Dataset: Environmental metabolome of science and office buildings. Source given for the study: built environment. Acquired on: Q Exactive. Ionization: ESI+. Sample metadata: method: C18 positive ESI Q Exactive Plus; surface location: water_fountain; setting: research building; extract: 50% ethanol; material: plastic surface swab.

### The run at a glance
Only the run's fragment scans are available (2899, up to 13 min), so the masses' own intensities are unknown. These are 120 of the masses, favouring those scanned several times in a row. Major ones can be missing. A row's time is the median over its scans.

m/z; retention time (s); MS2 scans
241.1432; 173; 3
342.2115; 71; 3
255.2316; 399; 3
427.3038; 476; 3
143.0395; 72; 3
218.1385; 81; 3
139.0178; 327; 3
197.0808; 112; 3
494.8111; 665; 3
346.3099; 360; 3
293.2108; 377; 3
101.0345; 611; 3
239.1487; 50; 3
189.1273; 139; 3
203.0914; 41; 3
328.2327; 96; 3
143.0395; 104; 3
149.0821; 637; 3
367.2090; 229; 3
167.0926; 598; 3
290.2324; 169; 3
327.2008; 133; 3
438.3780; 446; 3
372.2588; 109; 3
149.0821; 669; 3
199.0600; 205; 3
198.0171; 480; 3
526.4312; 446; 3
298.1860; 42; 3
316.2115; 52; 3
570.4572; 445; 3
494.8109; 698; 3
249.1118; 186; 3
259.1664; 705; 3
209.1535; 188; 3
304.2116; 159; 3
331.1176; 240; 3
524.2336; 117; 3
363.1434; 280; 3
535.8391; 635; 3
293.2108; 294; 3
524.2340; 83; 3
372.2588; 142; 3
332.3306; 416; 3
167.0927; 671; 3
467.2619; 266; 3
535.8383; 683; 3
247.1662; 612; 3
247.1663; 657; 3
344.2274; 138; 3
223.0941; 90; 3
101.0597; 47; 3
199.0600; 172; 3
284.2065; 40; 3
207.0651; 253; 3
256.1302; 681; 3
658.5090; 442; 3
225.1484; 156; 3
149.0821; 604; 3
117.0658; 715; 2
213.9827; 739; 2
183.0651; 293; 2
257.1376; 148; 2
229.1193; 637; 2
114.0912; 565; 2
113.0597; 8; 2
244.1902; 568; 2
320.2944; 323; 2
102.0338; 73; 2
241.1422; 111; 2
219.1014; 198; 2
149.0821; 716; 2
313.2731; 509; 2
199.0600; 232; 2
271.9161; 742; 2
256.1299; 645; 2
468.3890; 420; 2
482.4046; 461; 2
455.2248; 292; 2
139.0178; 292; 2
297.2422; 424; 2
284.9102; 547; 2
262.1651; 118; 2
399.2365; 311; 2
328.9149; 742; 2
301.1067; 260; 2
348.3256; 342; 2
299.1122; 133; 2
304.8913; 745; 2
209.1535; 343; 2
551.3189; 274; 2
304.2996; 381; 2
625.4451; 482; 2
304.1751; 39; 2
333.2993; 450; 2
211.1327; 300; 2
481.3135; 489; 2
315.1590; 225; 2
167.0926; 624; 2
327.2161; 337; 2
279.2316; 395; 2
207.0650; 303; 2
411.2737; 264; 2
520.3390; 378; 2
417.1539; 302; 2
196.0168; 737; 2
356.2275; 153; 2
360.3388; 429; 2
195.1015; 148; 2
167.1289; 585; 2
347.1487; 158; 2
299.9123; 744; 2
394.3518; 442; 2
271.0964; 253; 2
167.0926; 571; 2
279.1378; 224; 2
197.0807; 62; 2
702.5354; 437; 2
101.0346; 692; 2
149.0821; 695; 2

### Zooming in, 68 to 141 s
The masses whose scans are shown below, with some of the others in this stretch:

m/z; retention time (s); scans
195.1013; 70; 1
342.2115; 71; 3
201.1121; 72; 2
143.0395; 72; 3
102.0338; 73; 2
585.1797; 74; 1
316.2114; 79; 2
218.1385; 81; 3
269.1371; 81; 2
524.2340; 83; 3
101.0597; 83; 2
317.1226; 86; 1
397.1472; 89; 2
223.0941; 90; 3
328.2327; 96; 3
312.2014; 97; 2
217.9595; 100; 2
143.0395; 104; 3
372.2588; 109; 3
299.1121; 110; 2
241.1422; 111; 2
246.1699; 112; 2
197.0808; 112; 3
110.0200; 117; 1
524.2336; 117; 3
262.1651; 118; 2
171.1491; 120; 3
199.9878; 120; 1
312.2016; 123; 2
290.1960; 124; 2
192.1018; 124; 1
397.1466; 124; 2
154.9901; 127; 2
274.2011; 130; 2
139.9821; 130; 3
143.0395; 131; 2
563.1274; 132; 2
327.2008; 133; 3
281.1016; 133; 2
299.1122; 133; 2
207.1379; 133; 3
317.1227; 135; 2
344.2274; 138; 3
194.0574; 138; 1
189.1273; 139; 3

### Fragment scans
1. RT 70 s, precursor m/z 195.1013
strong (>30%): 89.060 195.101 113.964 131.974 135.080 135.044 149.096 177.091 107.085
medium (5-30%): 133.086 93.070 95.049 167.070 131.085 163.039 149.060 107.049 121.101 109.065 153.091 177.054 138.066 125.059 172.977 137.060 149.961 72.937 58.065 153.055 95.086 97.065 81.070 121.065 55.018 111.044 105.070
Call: Ion formula C11H15O3+; adduct and structure open.
Peak formulas, by exact mass: 55.018 C3H3O+; 81.070 C6H9+; 93.070 C7H9+; 95.049 C6H7O+; 95.086 C7H11+; 97.065 C6H9O+ (C5H6O2 lost); 105.070 C8H9+ (C3H6O3 lost); 107.049 C7H7O+ (C4H8O2 lost); 107.085 C8H11+ (C3H4O3 lost); 109.065 C7H9O+ (C4H6O2 lost); 111.044 C6H7O2+ (C5H8O lost); 121.065 C8H9O+ (C3H6O2 lost); 121.101 C9H13+ (C2H2O3 lost); 125.059 C7H9O2+ (C4H6O lost); 131.085 C10H11+ (CH2O2 + H2O lost); 135.044 C8H7O2+ (C3H8O lost); 135.080 C9H11O+ (C2H4O2 lost); 137.060 C8H9O2+ (C3H6O lost); 149.060 C9H9O2+ (C2H6O lost); 149.096 C10H13O+ (CH2O2 lost); 153.055 C8H9O3+ (C3H6 lost); 153.091 C9H13O2+ (C2H2O lost); 167.070 C9H11O3+ (C2H4 lost); 177.091 C11H13O2+ (H2O lost); 195.101 C11H15O3+ (precursor)

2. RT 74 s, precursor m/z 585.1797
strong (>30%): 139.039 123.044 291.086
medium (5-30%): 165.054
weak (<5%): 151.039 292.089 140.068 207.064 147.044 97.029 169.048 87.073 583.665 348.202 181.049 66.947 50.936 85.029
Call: Ion formula C26H33O15+; adduct and structure open. Likely class: Flavonoids.
Peak formulas, by exact mass: 123.044 C7H7O2+; 139.039 C7H7O3+; 151.039 C8H7O3+; 165.054 C9H9O3+; 291.086 C15H15O6+

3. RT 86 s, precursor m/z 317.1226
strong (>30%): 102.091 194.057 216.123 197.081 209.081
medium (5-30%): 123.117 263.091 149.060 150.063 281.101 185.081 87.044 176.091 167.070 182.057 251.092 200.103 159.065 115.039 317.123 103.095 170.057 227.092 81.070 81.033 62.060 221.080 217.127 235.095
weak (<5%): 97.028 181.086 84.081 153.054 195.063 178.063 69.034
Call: Ion C14H21O8+, likely [M+H]+ of C14H20O8; structure open.
Peak formulas, by exact mass: 81.033 C5H5O+; 81.070 C6H9+; 87.044 C4H7O2+; 97.028 C5H5O2+; 115.039 C5H7O3+; 123.117 C9H15+; 149.060 C9H9O2+; 159.065 C7H11O4+; 167.070 C9H11O3+; 181.086 C10H13O3+; 185.081 C9H13O4+; 194.057 C10H10O4+•; 197.081 C10H13O4+; 209.081 C11H13O4+; 221.080 C12H13O4+; 227.092 C11H15O5+ (C3H6O3 lost); 235.095 C13H15O4+; 251.092 C13H15O5+; 263.091 C14H15O5+ (3 H2O lost); 281.101 C14H17O6+ (2 H2O lost); 317.123 C14H21O8+ (precursor)

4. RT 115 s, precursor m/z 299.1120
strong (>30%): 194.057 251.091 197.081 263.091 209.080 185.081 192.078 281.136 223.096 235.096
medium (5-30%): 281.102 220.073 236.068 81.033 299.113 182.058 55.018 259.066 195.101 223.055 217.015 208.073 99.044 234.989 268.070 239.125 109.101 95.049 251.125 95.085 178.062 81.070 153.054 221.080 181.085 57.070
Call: Ion formula C14H19O7+; adduct and structure open.
Peak formulas, by exact mass: 55.018 C3H3O+; 57.070 C4H9+; 81.033 C5H5O+; 81.070 C6H9+; 95.049 C6H7O+; 95.085 C7H11+; 99.044 C5H7O2+; 109.101 C8H13+; 153.054 C8H9O3+; 181.085 C10H13O3+; 182.058 C9H10O4+•; 185.081 C9H13O4+; 192.078 C11H12O3+•; 194.057 C10H10O4+•; 195.101 C11H15O3+; 197.081 C10H13O4+; 208.073 C11H12O4+•; 209.080 C11H13O4+ (C3H6O3 lost); 220.073 C12H12O4+•; 221.080 C12H13O4+ (C2H6O3 lost); 223.096 C12H15O4+ (C2H4O3 lost); 235.096 C13H15O4+ (CH2O2 + H2O lost); 236.068 C12H12O5+•; 251.091 C13H15O5+ (CH4O2 lost); 263.091 C14H15O5+ (2 H2O lost); 281.102 C14H17O6+ (H2O lost); 299.113 C14H19O7+ (precursor)

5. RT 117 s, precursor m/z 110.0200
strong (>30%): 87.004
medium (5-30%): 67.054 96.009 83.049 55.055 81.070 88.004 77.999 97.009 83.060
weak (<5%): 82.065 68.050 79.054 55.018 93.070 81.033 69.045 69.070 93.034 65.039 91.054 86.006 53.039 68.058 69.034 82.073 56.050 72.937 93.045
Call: Likely inorganic or metal-containing ion. This scan alone may not settle the call.

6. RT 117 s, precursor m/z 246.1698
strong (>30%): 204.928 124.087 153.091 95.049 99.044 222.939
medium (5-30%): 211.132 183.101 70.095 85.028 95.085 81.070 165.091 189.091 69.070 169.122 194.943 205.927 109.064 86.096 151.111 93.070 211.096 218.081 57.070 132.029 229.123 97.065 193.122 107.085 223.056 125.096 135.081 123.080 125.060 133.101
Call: Ion C12H24NO4+, likely [M+NH4]+ of C12H20O4; structure open.
Peak formulas, by exact mass: 57.070 C4H9+; 69.070 C5H9+; 81.070 C6H9+; 85.028 C4H5O2+; 93.070 C7H9+; 95.049 C6H7O+; 95.085 C7H11+; 97.065 C6H9O+; 99.044 C5H7O2+; 107.085 C8H11+; 109.064 C7H9O+; 123.080 C8H11O+; 125.060 C7H9O2+; 125.096 C8H13O+; 133.101 C10H13+; 135.081 C9H11O+; 151.111 C10H15O+; 153.091 C9H13O2+; 165.091 C10H13O2+; 169.122 C10H17O2+ (C2H7NO2 lost); 183.101 C10H15O3+; 193.122 C12H17O2+ (2 H2O + NH3 lost); 211.132 C12H19O3+ (H2O + NH3 lost)

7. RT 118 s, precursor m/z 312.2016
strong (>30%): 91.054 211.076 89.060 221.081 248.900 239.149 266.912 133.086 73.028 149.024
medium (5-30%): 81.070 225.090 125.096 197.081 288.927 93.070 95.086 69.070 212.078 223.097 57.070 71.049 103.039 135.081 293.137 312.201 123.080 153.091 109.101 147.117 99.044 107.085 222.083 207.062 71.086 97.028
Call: Ion C13H30NO7+, likely [M+NH4]+ of C13H26O7; structure open. This scan alone may not settle the call.
Peak formulas, by exact mass: 57.070 C4H9+; 69.070 C5H9+; 71.049 C4H7O+; 71.086 C5H11+; 73.028 C3H5O2+; 81.070 C6H9+; 89.060 C4H9O2+; 91.054 C7H7+; 93.070 C7H9+; 95.086 C7H11+; 97.028 C5H5O2+; 99.044 C5H7O2+; 103.039 C4H7O3+; 107.085 C8H11+; 109.101 C8H13+; 123.080 C8H11O+; 125.096 C8H13O+; 133.086 C6H13O3+; 135.081 C9H11O+; 147.117 C11H15+; 153.091 C9H13O2+; 239.149 C10H23O6+ (C3H7NO lost); 312.201 C13H30NO7+ (precursor)

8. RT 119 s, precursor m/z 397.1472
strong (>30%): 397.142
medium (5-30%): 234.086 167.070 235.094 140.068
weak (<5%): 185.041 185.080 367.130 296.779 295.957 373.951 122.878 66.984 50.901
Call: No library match. Tentative formulas, best first: C17H26NaO9+ 0.09. Losses from the precursor: C6H10O5 to 235.094. By mass alone: 167.070 C9H11O3+.

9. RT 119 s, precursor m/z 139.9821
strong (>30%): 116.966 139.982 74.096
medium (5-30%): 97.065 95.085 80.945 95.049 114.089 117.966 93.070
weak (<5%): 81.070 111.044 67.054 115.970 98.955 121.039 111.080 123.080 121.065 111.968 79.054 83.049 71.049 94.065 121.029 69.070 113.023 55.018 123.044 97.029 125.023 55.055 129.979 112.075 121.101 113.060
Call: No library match. No formula scored well.

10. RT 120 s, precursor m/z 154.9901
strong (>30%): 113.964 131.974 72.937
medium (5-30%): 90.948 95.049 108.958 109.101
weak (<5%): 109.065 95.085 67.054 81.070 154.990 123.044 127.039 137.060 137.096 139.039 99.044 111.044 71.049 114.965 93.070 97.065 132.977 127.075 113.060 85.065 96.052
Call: Likely inorganic or metal-containing ion.

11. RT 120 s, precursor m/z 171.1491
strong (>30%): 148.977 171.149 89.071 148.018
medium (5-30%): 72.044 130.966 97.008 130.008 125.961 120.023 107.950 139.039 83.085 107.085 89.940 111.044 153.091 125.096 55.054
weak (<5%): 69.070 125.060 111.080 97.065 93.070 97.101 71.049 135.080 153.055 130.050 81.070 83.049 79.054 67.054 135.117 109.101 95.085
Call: Best ion formula, uncertain: C9H19N2O+. Some main peaks are unassigned, so the spectrum may be mixed.

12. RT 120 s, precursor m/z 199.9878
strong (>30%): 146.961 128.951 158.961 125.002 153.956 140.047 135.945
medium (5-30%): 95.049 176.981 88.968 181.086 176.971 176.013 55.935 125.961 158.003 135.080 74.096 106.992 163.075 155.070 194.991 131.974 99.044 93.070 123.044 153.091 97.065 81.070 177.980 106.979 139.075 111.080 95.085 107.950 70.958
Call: Likely iron adduct ion: FeC5H8N2O3+.

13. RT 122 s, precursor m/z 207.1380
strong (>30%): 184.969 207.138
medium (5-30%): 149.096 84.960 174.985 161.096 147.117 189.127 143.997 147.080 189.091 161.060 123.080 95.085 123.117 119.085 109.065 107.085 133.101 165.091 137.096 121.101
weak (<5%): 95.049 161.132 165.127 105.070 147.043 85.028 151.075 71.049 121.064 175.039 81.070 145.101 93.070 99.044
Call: Ion formula C13H19O2+; adduct and structure open. This scan alone may not settle the call. Some main peaks are unassigned, so the spectrum may be mixed.

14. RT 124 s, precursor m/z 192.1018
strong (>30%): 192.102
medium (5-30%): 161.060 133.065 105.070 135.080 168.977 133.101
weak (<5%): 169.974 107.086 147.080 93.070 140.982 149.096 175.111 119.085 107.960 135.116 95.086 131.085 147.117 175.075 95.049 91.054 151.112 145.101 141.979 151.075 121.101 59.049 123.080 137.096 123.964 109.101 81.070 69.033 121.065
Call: Ion formula C11H14NO2+; adduct and structure open.
Peak formulas, by exact mass: 59.049 C3H7O+; 69.033 C4H5O+; 81.070 C6H9+; 91.054 C7H7+; 93.070 C7H9+ (C4H5NO2 lost); 95.049 C6H7O+ (C5H7NO lost); 95.086 C7H11+ (C4H3NO2 lost); 105.070 C8H9+ (C3H5NO2 lost); 107.086 C8H11+ (C3H3NO2 lost); 109.101 C8H13+ (C3HNO2 lost); 119.085 C9H11+ (C2H3NO2 lost); 121.065 C8H9O+ (C3H5NO lost); 121.101 C9H13+ (C2HNO2 lost); 123.080 C8H11O+ (C3H3NO lost); 131.085 C10H11+ (CH3NO2 lost); 133.065 C9H9O+ (C2H5NO lost); 133.101 C10H13+ (CHNO2 lost); 135.080 C9H11O+ (C2H3NO lost); 137.096 C9H13O+ (C2HNO lost); 147.080 C10H11O+ (CH3NO lost); 149.096 C10H13O+ (HNCO lost); 151.075 C9H11O2+ (C2H3N lost); 161.060 C10H9O2+ (CH5N lost); 175.075 C11H11O2+ (NH3 lost); 192.102 C11H14NO2+ (precursor)

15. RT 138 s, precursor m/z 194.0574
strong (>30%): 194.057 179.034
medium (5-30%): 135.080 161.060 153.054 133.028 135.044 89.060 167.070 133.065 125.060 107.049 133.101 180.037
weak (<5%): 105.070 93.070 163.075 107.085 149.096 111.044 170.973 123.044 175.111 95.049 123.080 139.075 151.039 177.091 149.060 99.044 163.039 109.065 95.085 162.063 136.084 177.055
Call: Likely calcium adduct ion: CaC4H14N2O4+.

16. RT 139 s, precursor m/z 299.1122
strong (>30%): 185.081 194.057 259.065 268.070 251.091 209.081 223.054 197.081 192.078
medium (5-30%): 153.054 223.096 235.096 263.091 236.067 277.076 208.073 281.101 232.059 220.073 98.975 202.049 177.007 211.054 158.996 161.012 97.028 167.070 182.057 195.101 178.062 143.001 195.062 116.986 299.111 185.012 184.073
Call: Ion formula C14H19O7+; adduct and structure open.
Peak formulas, by exact mass: 97.028 C5H5O2+; 153.054 C8H9O3+; 167.070 C9H11O3+; 185.081 C9H13O4+; 192.078 C11H12O3+•; 194.057 C10H10O4+•; 195.101 C11H15O3+; 197.081 C10H13O4+; 208.073 C11H12O4+•; 209.081 C11H13O4+ (C3H6O3 lost); 220.073 C12H12O4+•; 223.096 C12H15O4+ (C2H4O3 lost); 235.096 C13H15O4+ (CH2O2 + H2O lost); 236.067 C12H12O5+•; 251.091 C13H15O5+ (CH4O2 lost); 263.091 C14H15O5+ (2 H2O lost); 281.101 C14H17O6+ (H2O lost); 299.111 C14H19O7+ (precursor)

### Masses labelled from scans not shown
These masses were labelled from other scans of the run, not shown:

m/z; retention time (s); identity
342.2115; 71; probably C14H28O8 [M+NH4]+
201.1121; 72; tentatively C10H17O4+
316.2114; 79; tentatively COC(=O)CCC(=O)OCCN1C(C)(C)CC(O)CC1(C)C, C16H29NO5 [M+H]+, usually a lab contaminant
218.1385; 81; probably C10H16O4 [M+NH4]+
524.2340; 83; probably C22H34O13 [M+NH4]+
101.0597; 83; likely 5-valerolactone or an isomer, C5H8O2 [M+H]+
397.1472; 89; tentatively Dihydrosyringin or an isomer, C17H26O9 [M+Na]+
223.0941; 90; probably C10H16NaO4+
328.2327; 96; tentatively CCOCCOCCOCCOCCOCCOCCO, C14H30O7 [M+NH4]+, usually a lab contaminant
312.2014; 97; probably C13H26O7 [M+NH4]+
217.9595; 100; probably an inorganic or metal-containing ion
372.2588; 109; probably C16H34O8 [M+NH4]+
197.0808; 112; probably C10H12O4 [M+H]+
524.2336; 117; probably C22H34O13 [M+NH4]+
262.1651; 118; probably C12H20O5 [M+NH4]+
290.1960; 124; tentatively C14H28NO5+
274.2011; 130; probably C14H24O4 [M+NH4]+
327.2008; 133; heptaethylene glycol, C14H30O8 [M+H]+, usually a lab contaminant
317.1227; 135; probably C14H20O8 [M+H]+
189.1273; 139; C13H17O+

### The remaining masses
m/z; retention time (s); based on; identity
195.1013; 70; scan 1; C11H15O3+
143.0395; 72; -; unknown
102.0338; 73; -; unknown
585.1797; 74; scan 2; C26H33O15+
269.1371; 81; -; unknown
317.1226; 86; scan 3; probably C14H20O8 [M+H]+
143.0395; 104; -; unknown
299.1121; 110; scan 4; C14H19O7+
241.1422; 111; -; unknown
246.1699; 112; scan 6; probably C12H20O4 [M+NH4]+
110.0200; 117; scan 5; probably an inorganic or metal-containing ion
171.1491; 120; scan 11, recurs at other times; tentatively C9H19N2O+ (the spectrum may be mixed) (perhaps background, or a peak's tail)
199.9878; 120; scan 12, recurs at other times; probably an iron adduct ion (perhaps background, or a peak's tail)
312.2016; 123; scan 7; probably C13H26O7 [M+NH4]+
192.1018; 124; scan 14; C11H14NO2+
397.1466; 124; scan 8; unknown
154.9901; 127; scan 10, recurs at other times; probably an inorganic or metal-containing ion (perhaps background, or a peak's tail)
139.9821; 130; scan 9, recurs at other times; unknown (perhaps background, or a peak's tail)
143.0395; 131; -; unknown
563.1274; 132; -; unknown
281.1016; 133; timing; probably [M+H-2H2O]+ of the molecule that gives 317.1227 (C14H20O8)
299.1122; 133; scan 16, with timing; probably [M+H-H2O]+ of the molecule that gives 317.1227 (C14H20O8)
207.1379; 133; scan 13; probably C13H19O2+ (the spectrum may be mixed)
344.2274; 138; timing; probably [M+NH4]+ of the molecule that gives 327.2008 (heptaethylene glycol), usually a lab contaminant
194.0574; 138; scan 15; probably a calcium adduct ion

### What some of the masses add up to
- At 133 s, 2 masses probably come from one molecule, heptaethylene glycol (C14H30O8), usually a lab contaminant: 327.2008 [M+H]+ and 344.2274 [M+NH4]+.
- At 135 s, 3 masses probably come from one molecule, C14H20O8: 317.1227 [M+H]+, 299.1122 [M+H-H2O]+ and 281.1016 [M+H-2H2O]+.